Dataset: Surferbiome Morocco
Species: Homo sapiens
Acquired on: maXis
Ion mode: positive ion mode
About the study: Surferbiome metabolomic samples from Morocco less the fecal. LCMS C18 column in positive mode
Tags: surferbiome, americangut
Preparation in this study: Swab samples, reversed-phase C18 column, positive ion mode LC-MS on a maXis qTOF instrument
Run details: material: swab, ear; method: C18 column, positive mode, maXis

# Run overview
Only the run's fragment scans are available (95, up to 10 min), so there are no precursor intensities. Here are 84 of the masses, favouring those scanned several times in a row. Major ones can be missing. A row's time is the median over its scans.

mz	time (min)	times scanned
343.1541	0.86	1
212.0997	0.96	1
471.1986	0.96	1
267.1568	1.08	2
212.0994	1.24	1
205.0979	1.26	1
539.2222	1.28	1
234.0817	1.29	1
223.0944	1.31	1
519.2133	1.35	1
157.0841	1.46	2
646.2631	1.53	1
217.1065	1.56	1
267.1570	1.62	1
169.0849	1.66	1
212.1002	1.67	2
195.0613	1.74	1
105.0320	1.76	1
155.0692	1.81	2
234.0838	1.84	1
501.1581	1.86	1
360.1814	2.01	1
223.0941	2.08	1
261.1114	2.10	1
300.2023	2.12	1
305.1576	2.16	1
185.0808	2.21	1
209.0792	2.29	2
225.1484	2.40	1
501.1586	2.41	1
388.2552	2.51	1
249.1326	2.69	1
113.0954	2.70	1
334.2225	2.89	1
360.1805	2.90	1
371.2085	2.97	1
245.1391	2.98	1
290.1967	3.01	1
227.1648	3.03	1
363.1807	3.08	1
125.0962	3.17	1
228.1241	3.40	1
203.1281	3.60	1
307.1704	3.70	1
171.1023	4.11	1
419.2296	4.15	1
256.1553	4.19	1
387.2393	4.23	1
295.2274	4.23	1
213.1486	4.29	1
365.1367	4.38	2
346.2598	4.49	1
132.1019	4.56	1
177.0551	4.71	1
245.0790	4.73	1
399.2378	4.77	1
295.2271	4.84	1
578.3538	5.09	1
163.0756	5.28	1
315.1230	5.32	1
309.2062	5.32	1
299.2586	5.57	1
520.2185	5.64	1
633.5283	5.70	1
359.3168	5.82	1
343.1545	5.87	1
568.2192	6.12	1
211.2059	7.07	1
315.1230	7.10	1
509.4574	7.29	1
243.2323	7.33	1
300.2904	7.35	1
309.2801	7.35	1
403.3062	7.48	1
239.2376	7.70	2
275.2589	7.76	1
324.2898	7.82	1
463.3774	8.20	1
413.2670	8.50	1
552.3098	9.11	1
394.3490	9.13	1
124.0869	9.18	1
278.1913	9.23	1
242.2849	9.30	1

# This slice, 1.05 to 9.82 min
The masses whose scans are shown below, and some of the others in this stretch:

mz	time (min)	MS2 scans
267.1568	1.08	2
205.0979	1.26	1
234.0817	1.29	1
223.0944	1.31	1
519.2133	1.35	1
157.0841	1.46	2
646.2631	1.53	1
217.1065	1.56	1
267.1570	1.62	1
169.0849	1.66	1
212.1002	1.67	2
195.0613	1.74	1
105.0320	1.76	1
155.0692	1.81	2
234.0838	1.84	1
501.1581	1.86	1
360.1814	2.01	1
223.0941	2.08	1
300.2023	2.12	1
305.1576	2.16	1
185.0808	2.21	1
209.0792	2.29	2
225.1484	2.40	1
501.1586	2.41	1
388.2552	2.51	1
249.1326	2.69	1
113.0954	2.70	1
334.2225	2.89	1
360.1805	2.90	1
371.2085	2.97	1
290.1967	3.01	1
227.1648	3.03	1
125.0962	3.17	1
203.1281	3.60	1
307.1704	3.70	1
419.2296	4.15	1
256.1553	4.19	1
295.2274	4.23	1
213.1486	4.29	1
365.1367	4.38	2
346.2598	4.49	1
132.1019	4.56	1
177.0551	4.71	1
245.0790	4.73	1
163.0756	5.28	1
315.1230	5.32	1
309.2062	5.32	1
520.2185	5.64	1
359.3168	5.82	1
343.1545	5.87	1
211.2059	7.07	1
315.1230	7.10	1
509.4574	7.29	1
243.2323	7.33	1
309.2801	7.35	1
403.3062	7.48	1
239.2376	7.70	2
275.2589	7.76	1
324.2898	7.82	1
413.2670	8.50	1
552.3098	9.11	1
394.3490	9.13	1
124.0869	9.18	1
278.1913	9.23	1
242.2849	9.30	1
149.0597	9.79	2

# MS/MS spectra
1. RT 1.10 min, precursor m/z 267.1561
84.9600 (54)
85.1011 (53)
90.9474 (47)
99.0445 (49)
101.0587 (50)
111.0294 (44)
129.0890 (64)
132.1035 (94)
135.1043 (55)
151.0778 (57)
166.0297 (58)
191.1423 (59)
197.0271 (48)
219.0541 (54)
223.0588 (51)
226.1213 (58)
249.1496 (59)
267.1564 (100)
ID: Low-mass fragments fit 85.1011 C6H13+.

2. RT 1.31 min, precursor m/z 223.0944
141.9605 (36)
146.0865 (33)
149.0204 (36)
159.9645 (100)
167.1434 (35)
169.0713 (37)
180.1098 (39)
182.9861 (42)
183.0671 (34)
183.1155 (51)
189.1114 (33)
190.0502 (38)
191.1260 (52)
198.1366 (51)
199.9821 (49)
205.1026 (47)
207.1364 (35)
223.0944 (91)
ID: Ion formula C10H16NaO4+; adduct and structure open. Another ion of the same compound would help confirm this. Some main peaks are unassigned, so the spectrum may be mixed.

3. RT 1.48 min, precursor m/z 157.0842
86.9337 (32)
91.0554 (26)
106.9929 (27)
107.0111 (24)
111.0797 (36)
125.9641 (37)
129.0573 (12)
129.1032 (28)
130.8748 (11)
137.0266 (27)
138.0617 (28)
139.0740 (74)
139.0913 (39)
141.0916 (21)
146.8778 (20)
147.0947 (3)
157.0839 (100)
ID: Mass differences fit H2O to 139.0740, CH2O2 to 111.0797.

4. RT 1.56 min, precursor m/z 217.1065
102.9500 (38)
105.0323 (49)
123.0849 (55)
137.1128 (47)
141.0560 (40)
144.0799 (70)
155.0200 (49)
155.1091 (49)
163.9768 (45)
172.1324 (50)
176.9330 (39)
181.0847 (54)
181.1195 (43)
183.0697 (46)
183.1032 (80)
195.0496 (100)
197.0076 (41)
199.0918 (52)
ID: Mass differences fit 2 H2O to 181.0847.

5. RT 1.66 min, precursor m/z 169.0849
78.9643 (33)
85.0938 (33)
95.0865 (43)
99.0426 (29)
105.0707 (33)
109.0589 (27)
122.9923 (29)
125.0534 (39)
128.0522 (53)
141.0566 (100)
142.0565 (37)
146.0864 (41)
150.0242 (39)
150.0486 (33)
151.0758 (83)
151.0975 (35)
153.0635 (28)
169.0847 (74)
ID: Mass differences fit H2O to 151.0758.

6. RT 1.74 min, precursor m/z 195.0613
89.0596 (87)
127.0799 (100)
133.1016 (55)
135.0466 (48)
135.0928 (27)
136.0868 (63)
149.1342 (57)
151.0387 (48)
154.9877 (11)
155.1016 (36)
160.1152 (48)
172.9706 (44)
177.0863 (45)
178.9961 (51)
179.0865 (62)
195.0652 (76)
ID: Low-mass fragments fit 89.0596 C4H9O2+.

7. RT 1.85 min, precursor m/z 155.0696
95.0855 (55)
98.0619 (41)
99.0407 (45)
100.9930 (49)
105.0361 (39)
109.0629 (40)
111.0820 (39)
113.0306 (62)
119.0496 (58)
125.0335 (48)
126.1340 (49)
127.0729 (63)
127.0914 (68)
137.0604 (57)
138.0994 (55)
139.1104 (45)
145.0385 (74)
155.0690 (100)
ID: Mass differences fit 2 H2O to 119.0496, CH2O2 to 109.0629.

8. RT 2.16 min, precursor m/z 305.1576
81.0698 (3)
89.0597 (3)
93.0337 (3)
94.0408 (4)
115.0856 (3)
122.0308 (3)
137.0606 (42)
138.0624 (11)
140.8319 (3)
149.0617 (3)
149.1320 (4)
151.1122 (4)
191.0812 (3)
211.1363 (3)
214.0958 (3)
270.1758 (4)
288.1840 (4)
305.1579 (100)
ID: Low-mass fragments fit 89.0597 C4H9O2+.

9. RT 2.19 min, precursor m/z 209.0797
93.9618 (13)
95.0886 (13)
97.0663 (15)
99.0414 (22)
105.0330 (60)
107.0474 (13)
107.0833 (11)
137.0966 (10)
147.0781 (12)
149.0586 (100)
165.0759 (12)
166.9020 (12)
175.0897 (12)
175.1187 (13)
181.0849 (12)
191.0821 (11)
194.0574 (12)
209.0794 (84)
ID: Ion formula probably C9H14NaO4+.
Assigned peaks: 209.0794 C9H14NaO4+ precursor | 181.0849 C8H14NaO3+ | 149.0586 C7H10NaO2+ | 147.0781 C8H12NaO+ | 107.0474 C5H8NaO+ | 99.0414 C3H8NaO2+ | 97.0663 C6H9O+

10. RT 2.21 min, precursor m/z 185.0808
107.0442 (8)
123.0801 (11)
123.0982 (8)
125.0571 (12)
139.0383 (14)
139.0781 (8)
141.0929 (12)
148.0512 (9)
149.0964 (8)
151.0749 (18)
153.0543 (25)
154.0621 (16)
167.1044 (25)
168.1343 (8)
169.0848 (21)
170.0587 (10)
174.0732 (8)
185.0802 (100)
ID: Mass differences fit CH4O to 153.0543, C2H6O to 139.0383.

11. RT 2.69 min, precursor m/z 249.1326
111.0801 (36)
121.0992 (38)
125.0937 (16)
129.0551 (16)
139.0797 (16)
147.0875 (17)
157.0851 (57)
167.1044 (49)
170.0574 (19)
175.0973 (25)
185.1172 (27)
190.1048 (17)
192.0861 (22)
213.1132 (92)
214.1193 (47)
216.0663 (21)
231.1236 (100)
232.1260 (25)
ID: Ion formula probably C11H21O6+. A better scan would help confirm this.

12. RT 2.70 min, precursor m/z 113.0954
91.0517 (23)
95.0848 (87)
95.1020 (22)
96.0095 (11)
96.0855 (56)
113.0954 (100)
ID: Mass differences fit H2O to 95.0848.

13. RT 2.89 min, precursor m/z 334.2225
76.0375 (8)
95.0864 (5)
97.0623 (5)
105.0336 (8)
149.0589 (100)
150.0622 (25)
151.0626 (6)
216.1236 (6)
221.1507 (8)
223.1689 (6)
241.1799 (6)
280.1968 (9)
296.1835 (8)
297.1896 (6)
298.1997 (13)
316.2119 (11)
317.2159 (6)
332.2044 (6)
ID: Ion formula probably C16H32NO6+. The call may need more than this one scan.

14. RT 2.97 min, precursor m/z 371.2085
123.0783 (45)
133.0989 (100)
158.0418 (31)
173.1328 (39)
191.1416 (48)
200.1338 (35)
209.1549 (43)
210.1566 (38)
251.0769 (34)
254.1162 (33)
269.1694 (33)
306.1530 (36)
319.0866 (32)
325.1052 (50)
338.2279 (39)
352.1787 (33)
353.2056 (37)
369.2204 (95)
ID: Ion formula probably C19H31O7+. A better scan would help confirm this. Some main peaks are unassigned, so the spectrum may be mixed.

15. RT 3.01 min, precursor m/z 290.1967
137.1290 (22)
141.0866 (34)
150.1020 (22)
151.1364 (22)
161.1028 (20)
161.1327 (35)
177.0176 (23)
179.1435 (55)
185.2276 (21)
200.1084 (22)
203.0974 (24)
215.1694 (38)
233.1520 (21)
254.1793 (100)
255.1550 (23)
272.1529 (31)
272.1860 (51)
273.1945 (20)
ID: Ion formula probably C14H28NO5+. A better scan would help confirm this. Some main peaks are unassigned, so the spectrum may be mixed.

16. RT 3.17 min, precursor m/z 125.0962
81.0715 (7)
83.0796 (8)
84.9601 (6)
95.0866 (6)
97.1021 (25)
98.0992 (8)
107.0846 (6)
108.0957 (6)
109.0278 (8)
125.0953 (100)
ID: Mass differences fit H2O to 107.0846, CO to 97.1021, CH2O to 95.0866. Low-mass fragments fit 97.1021 C7H13+, 95.0866 C7H11+, 81.0715 C6H9+.

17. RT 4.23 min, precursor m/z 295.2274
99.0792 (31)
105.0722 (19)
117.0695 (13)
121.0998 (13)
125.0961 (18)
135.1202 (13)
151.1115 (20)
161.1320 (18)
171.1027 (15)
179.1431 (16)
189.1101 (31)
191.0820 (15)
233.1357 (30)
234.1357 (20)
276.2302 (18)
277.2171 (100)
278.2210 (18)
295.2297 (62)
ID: Ion formula probably C18H31O3+.

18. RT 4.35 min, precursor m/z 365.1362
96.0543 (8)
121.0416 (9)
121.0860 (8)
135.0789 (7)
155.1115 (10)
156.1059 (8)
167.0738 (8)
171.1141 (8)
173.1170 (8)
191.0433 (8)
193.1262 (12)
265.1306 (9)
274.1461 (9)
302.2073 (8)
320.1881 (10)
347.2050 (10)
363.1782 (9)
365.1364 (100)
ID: Ion formula probably C20H22NaO5+. Another ion of the same compound would help confirm this.

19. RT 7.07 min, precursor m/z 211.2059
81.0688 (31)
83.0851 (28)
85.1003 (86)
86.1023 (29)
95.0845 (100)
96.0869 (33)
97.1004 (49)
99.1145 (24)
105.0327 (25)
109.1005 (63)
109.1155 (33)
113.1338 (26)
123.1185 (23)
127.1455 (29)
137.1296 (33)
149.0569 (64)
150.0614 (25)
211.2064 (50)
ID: Ion formula C14H27O+; adduct and structure open. A better scan would help confirm this.

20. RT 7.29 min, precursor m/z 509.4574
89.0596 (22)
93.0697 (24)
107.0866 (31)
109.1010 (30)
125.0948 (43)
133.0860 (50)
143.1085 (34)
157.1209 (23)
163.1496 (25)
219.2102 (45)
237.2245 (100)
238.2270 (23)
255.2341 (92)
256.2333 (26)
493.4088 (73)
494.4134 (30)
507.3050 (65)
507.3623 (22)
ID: Ion formula probably C32H61O4+. Another ion of the same compound would help confirm this.
Assigned peaks: 255.2341 C16H31O2+ | 237.2245 C16H29O+ | 163.1496 C12H19+ | 143.1085 C8H15O2+ | 109.1010 C8H13+ | 107.0866 C8H11+ | 93.0697 C7H9+

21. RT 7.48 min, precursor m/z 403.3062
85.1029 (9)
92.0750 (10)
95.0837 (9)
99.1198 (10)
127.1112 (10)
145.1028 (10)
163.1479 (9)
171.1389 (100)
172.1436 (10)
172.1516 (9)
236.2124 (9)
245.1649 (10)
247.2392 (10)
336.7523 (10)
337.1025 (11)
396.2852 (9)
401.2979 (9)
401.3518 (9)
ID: Likely Triethylene glycol bis(2-ethylhexanoate), CCCCC(CC)C(=O)OCCOCCOCCOC(=O)C(CC)CCCC or a close isomer (C22H42O6, [M+H]+).
Assigned peaks: 171.1389 C10H19O2+ | 163.1479 C12H19+ | 145.1028 C11H13+ | 127.1112 C8H15O+ | 85.1029 C6H13+
Candidates for C22H42O6 [M+H]+, with the chance of each: Triethylene glycol bis(2-ethylhexanoate), CCCCC(CC)C(=O)OCCOCCOCCOC(=O)C(CC)CCCC, p=0.43 | 2-[2-(2-octanoyloxyethoxy)ethoxy]ethyl octanoate, CCCCCCCC(=O)OCCOCCOCCOC(=O)CCCCCCC, p=0.05 | 2-[2-[2-(2-ethylhexanoyloxy)ethoxy]ethoxy]ethyl octanoate, CCCCCCCC(=O)OCCOCCOCCOC(=O)C(CC)CCCC, p=0.03 | CCCCC(CC)C(=O)OCCOCCOC(CCCC)(C(=O)O)C(C)CC, p=0.03 | other, p=0.46

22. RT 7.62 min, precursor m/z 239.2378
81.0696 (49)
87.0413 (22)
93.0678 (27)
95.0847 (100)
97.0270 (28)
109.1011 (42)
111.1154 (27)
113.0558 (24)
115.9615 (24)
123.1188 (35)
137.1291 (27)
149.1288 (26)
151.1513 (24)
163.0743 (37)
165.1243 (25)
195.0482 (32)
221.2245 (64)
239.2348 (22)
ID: Ion formula C16H31O+; adduct and structure open. Some main peaks are unassigned, so the spectrum may be mixed.

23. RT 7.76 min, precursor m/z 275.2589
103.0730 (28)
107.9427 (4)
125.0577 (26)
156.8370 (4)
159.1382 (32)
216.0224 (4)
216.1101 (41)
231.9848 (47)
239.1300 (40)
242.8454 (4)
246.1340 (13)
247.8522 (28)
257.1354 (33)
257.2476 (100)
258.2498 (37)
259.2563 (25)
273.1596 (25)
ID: Ion formula probably C16H35O3+. A better scan would help confirm this. Some main peaks are unassigned, so the spectrum may be mixed.

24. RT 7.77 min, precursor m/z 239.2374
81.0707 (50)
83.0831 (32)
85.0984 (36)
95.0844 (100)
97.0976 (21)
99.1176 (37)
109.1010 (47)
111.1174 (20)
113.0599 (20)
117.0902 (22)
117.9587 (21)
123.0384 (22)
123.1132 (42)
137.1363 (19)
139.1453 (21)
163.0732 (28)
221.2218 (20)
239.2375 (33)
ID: Ion formula C16H31O+; adduct and structure open. A better scan would help confirm this. Some main peaks are unassigned, so the spectrum may be mixed.

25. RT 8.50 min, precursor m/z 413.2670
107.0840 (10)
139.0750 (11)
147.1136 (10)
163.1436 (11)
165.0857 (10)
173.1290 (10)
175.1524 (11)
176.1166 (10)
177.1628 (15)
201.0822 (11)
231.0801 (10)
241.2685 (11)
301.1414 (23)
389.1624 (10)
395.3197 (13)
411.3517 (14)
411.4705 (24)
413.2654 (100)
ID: Ion formula probably C24H38NaO4+. A better scan would help confirm this.

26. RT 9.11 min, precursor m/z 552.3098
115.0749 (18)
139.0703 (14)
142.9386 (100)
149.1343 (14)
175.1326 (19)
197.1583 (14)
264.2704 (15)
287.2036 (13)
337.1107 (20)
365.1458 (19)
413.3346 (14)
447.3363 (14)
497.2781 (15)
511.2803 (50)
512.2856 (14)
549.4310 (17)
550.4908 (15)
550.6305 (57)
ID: Low-mass fragments fit 149.1343 C11H17+.

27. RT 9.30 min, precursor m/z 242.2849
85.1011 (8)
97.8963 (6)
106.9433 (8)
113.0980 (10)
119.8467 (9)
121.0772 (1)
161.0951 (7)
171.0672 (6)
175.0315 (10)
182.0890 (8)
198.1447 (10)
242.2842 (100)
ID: Ion formula probably C16H36N+.

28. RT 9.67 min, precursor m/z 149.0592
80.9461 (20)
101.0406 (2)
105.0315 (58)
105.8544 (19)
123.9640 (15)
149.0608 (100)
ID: Ion formula probably C9H9O2+. A better scan would help confirm this.

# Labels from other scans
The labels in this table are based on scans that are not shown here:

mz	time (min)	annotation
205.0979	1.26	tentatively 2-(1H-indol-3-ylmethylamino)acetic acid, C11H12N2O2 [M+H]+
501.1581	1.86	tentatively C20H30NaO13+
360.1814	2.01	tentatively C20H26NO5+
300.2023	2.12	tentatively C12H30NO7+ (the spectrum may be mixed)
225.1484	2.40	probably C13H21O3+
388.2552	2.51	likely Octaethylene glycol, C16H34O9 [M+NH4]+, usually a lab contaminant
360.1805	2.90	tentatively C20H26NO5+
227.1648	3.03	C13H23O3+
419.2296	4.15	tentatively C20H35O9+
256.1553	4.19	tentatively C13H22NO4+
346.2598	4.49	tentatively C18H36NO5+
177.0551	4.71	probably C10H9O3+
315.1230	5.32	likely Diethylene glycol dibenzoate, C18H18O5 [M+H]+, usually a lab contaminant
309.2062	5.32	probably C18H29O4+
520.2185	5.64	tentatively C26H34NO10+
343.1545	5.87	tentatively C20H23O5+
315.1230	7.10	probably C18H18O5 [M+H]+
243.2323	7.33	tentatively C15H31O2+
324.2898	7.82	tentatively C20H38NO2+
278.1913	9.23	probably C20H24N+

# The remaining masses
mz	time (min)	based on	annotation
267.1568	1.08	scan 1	unlabelled
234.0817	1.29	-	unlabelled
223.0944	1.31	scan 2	probably C10H16NaO4+ (the spectrum may be mixed)
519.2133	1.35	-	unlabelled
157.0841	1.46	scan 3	unlabelled
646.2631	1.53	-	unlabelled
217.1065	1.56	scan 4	unlabelled
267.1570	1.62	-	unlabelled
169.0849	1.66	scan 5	unlabelled
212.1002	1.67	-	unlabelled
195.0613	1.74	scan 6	unlabelled
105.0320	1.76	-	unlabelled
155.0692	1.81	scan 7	unlabelled
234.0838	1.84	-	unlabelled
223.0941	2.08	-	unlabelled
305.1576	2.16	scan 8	unlabelled
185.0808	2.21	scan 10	unlabelled
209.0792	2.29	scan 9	tentatively C9H14NaO4+
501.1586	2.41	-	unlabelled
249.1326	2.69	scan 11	tentatively C11H21O6+
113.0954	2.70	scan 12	unlabelled
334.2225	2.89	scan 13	tentatively C16H32NO6+
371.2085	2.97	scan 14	tentatively C19H31O7+ (the spectrum may be mixed)
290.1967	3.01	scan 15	tentatively C14H28NO5+ (the spectrum may be mixed)
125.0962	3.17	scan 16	unlabelled
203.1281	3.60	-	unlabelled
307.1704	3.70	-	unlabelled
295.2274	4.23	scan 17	tentatively C18H31O3+
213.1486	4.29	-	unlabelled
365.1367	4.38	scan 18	tentatively C20H22NaO5+
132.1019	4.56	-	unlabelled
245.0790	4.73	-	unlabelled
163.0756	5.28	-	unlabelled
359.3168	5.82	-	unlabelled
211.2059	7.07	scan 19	probably C14H27O+
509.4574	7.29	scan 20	tentatively C32H61O4+
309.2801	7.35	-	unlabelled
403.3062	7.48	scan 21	likely Triethylene glycol bis(2-ethylhexanoate) or an isomer, C22H42O6 [M+H]+, usually a lab contaminant
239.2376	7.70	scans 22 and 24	probably C16H31O+ (the spectrum may be mixed)
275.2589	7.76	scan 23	tentatively C16H35O3+ (the spectrum may be mixed)
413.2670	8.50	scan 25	tentatively C24H38NaO4+
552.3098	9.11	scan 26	unlabelled
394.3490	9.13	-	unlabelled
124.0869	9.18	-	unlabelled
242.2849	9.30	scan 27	tentatively C16H36N+
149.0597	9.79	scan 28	tentatively C9H9O2+